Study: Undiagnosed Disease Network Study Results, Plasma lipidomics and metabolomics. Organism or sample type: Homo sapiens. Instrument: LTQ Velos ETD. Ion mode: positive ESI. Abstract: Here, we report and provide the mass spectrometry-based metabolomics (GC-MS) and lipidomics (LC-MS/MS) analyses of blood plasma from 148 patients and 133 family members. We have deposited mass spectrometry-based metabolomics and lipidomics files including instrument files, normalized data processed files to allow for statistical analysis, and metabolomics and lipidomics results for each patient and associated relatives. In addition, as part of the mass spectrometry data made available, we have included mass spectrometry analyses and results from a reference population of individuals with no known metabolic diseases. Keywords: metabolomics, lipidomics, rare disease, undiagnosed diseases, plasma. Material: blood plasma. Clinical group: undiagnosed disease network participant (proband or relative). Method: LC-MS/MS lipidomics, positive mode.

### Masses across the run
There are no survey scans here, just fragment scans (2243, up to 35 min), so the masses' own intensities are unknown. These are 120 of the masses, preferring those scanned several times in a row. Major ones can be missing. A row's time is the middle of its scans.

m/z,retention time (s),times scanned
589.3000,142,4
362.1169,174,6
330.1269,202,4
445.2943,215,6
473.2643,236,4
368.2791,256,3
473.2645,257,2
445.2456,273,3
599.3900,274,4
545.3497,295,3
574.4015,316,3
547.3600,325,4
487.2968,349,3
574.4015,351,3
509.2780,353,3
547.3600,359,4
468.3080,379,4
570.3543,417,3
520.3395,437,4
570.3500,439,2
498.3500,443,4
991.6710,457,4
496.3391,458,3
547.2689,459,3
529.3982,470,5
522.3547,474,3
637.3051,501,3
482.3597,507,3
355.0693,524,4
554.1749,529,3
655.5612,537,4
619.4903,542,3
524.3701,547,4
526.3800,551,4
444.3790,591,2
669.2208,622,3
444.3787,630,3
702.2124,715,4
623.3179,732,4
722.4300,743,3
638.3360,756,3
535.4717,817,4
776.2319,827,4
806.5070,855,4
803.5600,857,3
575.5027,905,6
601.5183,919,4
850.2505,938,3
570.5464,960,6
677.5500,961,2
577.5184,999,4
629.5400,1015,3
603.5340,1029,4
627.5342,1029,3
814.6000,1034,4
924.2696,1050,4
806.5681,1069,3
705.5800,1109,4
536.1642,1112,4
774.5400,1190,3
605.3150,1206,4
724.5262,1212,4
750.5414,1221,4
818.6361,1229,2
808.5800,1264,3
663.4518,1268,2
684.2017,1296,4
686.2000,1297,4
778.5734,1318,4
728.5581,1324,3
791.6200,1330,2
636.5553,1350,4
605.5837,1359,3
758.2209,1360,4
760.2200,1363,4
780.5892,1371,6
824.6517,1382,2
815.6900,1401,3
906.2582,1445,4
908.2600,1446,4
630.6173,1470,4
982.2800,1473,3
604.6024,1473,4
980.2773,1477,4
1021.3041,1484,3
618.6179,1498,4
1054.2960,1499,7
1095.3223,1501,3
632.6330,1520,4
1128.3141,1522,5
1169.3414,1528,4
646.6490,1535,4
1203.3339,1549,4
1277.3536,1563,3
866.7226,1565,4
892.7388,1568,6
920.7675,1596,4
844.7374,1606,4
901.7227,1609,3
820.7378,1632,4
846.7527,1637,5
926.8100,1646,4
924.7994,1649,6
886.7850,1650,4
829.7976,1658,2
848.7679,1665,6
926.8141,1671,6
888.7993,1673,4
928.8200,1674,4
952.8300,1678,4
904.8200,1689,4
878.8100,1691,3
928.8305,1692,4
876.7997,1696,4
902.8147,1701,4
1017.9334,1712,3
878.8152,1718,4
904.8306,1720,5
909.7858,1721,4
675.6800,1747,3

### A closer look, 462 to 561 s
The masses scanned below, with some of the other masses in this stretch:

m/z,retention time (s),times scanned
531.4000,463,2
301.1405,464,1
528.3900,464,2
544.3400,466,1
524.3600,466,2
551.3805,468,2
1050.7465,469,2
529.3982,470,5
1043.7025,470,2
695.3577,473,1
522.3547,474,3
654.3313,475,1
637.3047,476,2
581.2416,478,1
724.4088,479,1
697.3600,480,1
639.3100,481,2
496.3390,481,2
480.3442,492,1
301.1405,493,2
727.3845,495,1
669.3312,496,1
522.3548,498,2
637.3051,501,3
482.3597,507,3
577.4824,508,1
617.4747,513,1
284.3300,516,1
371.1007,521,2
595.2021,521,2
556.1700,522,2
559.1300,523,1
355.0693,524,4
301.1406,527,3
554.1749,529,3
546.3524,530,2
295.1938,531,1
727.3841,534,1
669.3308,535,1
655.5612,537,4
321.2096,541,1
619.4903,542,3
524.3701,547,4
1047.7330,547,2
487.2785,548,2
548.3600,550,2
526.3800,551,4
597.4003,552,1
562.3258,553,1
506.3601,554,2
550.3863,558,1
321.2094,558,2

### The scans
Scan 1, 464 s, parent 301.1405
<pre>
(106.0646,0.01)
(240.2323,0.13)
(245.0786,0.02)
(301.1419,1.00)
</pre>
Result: Ion formula probably C16H22NaO4+.

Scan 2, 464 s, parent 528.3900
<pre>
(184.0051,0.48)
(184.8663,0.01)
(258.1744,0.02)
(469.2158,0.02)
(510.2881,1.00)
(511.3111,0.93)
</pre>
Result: Ion formula probably C29H54NO7+. This scan alone may not settle the call. Some main peaks are unassigned, so the spectrum may be mixed.

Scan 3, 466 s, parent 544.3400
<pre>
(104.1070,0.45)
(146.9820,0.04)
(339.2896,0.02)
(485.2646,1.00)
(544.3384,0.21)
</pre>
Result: Likely the lipid LPC 20:4 (C28H50NO7P, [M+H]+).
Peaks:
- 544.3384: C28H51NO7P+ precursor
- 485.2646: C25H42O7P+ (loss of C3H9N)
- 104.1070: C5H14NO+

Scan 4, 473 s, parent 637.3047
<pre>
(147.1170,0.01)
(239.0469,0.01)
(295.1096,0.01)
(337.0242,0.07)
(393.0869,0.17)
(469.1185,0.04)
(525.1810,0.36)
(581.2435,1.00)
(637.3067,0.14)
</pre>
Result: Ion formula probably C33H51O8P2+. This ion alone may not settle the call.
Peaks:
- 637.3067: C33H51O8P2+ precursor
- 581.2435: C29H43O8P2+ (loss of C4H8)
- 525.1810: C25H35O8P2+ (loss of C8H16)
- 393.0869: C15H23O8P2+
- 337.0242: C11H15O8P2+

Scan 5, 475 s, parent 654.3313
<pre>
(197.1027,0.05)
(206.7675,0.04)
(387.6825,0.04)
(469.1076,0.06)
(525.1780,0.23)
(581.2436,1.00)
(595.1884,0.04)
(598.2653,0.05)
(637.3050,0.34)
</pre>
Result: Ion formula probably C33H54NO8P2+.
Possible structures for C33H50O8P2 [M+NH4]+ (probability):
- CC(C)(C)c1ccc(OP2(=O)OCC3(CO2)COP(=O)(Oc2ccc(C(C)(C)C)cc2C(C)(C)C)OC3)c(C(C)(C)C)c1 33%
- none of these 67%
Peaks:
- 637.3050: C33H51O8P2+ (loss of NH3)
- 581.2436: C29H43O8P2+ (loss of C4H11N)

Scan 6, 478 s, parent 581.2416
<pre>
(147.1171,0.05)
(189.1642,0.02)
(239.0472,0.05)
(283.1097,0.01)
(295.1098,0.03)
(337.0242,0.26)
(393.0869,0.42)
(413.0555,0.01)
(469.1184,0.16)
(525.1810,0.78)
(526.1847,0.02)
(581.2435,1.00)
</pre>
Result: Tentative formulas, best first: C29H43O8P2+, score 0.16. Neutral losses: C4H8 to 525.1810. Fragments with one fitting formula: 147.1171 C11H15+.

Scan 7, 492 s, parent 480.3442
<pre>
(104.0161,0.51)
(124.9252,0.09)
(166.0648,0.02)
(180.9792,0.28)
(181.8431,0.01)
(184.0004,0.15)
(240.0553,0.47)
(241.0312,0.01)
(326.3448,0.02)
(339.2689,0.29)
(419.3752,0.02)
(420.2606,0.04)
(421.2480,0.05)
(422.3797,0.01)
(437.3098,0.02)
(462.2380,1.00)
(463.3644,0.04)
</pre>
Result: The ion is C24H51NO6P+. This scan alone may not settle the call. Some main peaks are unassigned, so the spectrum may be mixed.

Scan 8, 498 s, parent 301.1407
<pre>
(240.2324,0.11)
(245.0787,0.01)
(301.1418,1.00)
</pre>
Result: Ion formula probably C16H22NaO4+. This ion alone may not settle the call.

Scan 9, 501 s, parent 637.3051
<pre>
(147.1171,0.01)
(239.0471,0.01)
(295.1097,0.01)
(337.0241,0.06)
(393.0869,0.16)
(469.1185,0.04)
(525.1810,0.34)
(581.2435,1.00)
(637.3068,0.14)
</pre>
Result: [M+H]+ of C33H50O8P2; best candidate, uncertain: CC(C)(C)c1ccc(OP2(=O)OCC3(CO2)COP(=O)(Oc2ccc(C(C)(C)C)cc2C(C)(C)C)OC3)c(C(C)(C)C)c1. This scan alone may not settle the call.
Possible structures for C33H50O8P2 [M+H]+ (probability):
- CC(C)(C)c1ccc(OP2(=O)OCC3(CO2)COP(=O)(Oc2ccc(C(C)(C)C)cc2C(C)(C)C)OC3)c(C(C)(C)C)c1 58%
- none of these 42%
Peaks:
- 637.3068: C33H51O8P2+ precursor
- 581.2435: C29H43O8P2+ (loss of C4H8)
- 525.1810: C25H35O8P2+ (loss of C8H16)
- 393.0869: C15H23O8P2+
- 337.0241: C11H15O8P2+

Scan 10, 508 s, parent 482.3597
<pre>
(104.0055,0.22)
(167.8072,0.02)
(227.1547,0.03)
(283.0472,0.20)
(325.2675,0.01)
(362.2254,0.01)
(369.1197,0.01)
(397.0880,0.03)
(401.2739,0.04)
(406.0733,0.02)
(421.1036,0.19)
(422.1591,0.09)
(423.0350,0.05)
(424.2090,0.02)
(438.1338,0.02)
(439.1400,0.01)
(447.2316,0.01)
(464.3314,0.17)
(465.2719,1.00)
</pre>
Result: The ion is C24H53NO6P+. This scan alone may not settle the call. Some main peaks are unassigned, so the spectrum may be mixed.

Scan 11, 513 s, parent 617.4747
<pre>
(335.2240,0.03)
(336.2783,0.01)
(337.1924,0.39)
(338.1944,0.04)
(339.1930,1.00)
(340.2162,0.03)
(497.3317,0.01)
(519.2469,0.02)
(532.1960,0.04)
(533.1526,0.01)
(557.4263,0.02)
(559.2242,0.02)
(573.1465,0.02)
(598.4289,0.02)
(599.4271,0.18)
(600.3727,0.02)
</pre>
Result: Ion formula probably C36H66NaO6+. This scan alone may not settle the call.

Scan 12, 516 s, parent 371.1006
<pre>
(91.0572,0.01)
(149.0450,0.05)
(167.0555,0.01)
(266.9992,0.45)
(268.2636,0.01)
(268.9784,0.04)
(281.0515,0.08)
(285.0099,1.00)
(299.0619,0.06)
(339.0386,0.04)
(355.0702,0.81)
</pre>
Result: Reads as siloxane background ion. This scan alone may not settle the call.

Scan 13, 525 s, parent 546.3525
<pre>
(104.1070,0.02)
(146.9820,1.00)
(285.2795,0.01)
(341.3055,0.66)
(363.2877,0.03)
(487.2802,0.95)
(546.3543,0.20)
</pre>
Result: Likely the lipid LPC 18:0 (C26H54NO7P, [M+Na]+).
Peaks:
- 546.3543: C26H54NNaO7P+ precursor
- 487.2802: C23H45NaO7P+ (loss of C3H9N)
- 341.3055: C21H41O3+
- 146.9820: C2H5NaO4P+

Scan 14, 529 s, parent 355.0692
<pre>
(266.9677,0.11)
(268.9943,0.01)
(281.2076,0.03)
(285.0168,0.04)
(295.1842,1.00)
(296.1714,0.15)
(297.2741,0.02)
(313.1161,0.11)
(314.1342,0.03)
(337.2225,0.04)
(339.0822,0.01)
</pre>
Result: Reads as siloxane background ion. This scan alone may not settle the call.

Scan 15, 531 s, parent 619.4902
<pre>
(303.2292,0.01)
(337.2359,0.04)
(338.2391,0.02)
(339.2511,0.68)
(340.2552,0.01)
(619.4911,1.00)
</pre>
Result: Ion formula probably C36H68NaO6+.
Peaks:
- 619.4911: C36H68NaO6+ precursor
- 339.2511: C18H36NaO4+
- 337.2359: C18H34NaO4+

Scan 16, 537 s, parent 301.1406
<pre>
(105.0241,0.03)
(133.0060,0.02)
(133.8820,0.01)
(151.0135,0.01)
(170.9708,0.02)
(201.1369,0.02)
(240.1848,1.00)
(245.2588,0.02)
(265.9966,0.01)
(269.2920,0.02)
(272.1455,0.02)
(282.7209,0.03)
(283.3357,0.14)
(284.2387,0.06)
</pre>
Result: Ion formula probably C16H22NaO4+. This scan alone may not settle the call. Some main peaks are unassigned, so the spectrum may be mixed.

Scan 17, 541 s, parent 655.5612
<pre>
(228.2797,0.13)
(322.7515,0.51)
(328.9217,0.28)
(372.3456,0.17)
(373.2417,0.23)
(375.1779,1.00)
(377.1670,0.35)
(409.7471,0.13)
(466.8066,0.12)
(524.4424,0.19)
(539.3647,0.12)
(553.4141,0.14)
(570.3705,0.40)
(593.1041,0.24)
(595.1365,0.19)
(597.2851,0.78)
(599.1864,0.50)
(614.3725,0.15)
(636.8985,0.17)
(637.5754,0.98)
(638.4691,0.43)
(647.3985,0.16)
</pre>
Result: Ion formula probably C38H75N2O6+. This scan alone may not settle the call.

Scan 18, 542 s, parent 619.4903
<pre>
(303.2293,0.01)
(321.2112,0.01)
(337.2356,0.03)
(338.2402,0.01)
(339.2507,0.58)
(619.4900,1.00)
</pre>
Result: Ion formula probably C36H68NaO6+. This scan alone may not settle the call.
Peaks:
- 619.4900: C36H68NaO6+ precursor
- 339.2507: C18H36NaO4+
- 337.2356: C18H34NaO4+

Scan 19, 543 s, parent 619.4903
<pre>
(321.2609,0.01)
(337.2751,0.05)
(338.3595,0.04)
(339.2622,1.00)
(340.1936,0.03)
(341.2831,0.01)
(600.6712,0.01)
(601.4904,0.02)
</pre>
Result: Ion formula probably C36H68NaO6+. This scan alone may not settle the call. Some main peaks are unassigned, so the spectrum may be mixed.

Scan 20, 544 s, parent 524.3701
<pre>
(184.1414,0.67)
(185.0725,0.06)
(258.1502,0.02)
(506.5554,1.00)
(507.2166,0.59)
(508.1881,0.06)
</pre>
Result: The ion is C26H55NO7P+. Some main peaks are unassigned, so the spectrum may be mixed.

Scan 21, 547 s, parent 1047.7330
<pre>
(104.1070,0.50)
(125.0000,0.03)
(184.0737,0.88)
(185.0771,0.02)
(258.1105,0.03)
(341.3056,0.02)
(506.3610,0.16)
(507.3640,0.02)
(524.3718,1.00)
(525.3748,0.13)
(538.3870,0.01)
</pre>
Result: The ion is C52H109N2O14P2+. Class: Glycerophospholipids.
Peaks:
- 184.0737: C5H15NO4P+
- 104.1070: C5H14NO+

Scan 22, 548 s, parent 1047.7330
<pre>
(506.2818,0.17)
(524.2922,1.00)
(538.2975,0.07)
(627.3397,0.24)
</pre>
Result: Ion formula probably C52H109N2O14P2+. This scan alone may not settle the call. Some main peaks are unassigned, so the spectrum may be mixed.

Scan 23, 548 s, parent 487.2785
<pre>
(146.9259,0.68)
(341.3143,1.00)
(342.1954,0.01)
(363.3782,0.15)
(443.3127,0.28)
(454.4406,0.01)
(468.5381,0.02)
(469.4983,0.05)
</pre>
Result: Ion formula probably C23H45NaO7P+. This scan alone may not settle the call. Some main peaks are unassigned, so the spectrum may be mixed.

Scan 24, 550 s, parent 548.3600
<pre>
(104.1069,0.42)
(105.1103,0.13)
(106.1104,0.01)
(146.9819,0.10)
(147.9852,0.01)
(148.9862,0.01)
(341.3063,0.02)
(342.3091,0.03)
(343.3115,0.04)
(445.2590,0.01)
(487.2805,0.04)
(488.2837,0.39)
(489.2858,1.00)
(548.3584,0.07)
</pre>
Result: Ion formula probably C26H54NNaO7P+. The selected precursor is its M+2 isotope peak.

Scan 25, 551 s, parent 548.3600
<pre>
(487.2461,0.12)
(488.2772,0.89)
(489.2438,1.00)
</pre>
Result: Ion formula probably C26H54NNaO7P+. The selected precursor is its M+2 isotope peak.

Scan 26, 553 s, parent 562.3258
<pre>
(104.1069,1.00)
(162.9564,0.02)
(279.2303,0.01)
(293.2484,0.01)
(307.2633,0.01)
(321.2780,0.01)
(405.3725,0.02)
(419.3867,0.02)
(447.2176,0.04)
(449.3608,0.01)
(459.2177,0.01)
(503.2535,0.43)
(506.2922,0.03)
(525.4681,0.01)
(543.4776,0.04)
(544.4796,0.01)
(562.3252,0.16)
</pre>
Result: Tentatively the lipid LPC 18:0 (C26H54NO7P, [M+K]+).
Peaks:
- 562.3252: C26H54KNO7P+ precursor
- 503.2535: C23H45KO7P+ (loss of C3H9N)
- 104.1069: C5H14NO+

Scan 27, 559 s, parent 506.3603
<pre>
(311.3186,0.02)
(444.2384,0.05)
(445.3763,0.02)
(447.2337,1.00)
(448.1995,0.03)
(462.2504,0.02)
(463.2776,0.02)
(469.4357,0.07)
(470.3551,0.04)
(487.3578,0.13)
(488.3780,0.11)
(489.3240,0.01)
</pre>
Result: Ion formula probably C26H53NO6P+. This scan alone may not settle the call. Some main peaks are unassigned, so the spectrum may be mixed.

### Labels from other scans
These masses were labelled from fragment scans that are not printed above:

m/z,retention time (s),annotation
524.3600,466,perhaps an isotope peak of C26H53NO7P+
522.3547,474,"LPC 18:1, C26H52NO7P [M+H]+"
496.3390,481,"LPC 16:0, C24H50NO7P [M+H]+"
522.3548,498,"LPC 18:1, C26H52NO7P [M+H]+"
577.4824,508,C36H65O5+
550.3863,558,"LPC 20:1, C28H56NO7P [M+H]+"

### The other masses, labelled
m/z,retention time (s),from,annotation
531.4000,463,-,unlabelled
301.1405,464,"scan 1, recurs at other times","tentatively C16H22NaO4+ (perhaps background, or a peak's tail)"
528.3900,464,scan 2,tentatively C29H54NO7+ (the spectrum may be mixed)
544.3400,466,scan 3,"likely LPC 20:4, C28H50NO7P [M+H]+"
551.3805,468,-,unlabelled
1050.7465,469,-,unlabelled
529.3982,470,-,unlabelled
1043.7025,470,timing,probably [2M+H]+ of the molecule that gives 522.3547 (LPC 18:1)
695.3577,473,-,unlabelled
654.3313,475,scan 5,tentatively C33H54NO8P2+
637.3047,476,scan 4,tentatively C33H51O8P2+
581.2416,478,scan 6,unlabelled
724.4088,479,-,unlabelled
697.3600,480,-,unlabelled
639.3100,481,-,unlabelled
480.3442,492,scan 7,probably C24H51NO6P+ (the spectrum may be mixed)
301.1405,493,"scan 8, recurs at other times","tentatively C16H22NaO4+ (perhaps background, or a peak's tail)"
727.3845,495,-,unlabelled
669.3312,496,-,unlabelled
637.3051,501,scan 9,"tentatively CC(C)(C)c1ccc(OP2(=O)OCC3(CO2)COP(=O)(Oc2ccc(C(C)(C)C)cc2C(C)(C)C)OC3)c(C(C)(C)C)c1, C33H50O8P2 [M+H]+, usually a lab contaminant"
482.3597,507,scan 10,probably C24H53NO6P+ (the spectrum may be mixed)
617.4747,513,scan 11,tentatively C36H66NaO6+
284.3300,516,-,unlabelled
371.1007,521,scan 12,probably a siloxane background ion
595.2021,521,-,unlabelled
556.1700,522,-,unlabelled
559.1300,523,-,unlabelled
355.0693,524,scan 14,probably a siloxane background ion
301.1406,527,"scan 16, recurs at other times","tentatively C16H22NaO4+ (the spectrum may be mixed) (perhaps background, or a peak's tail)"
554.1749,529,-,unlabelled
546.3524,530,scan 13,"likely LPC 18:0, C26H54NO7P [M+Na]+"
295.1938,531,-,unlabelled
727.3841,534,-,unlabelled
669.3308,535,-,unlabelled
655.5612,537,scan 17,tentatively C38H75N2O6+
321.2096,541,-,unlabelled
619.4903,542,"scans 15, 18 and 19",tentatively C36H68NaO6+
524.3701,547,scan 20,probably C26H55NO7P+ (the spectrum may be mixed)
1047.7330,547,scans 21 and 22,C52H109N2O14P2+
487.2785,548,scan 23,tentatively C23H45NaO7P+ (the spectrum may be mixed)
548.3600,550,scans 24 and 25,perhaps an isotope peak of C26H54NNaO7P+
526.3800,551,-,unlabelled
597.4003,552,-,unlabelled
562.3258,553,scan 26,"tentatively LPC 18:0, C26H54NO7P [M+K]+"
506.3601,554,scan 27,tentatively C26H53NO6P+ (the spectrum may be mixed)
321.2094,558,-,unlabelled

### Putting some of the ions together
- At 474 s, 2 masses probably come from one molecule, LPC 18:1 (C26H52NO7P): 522.3547 [M+H]+ and 1043.7025 [2M+H]+.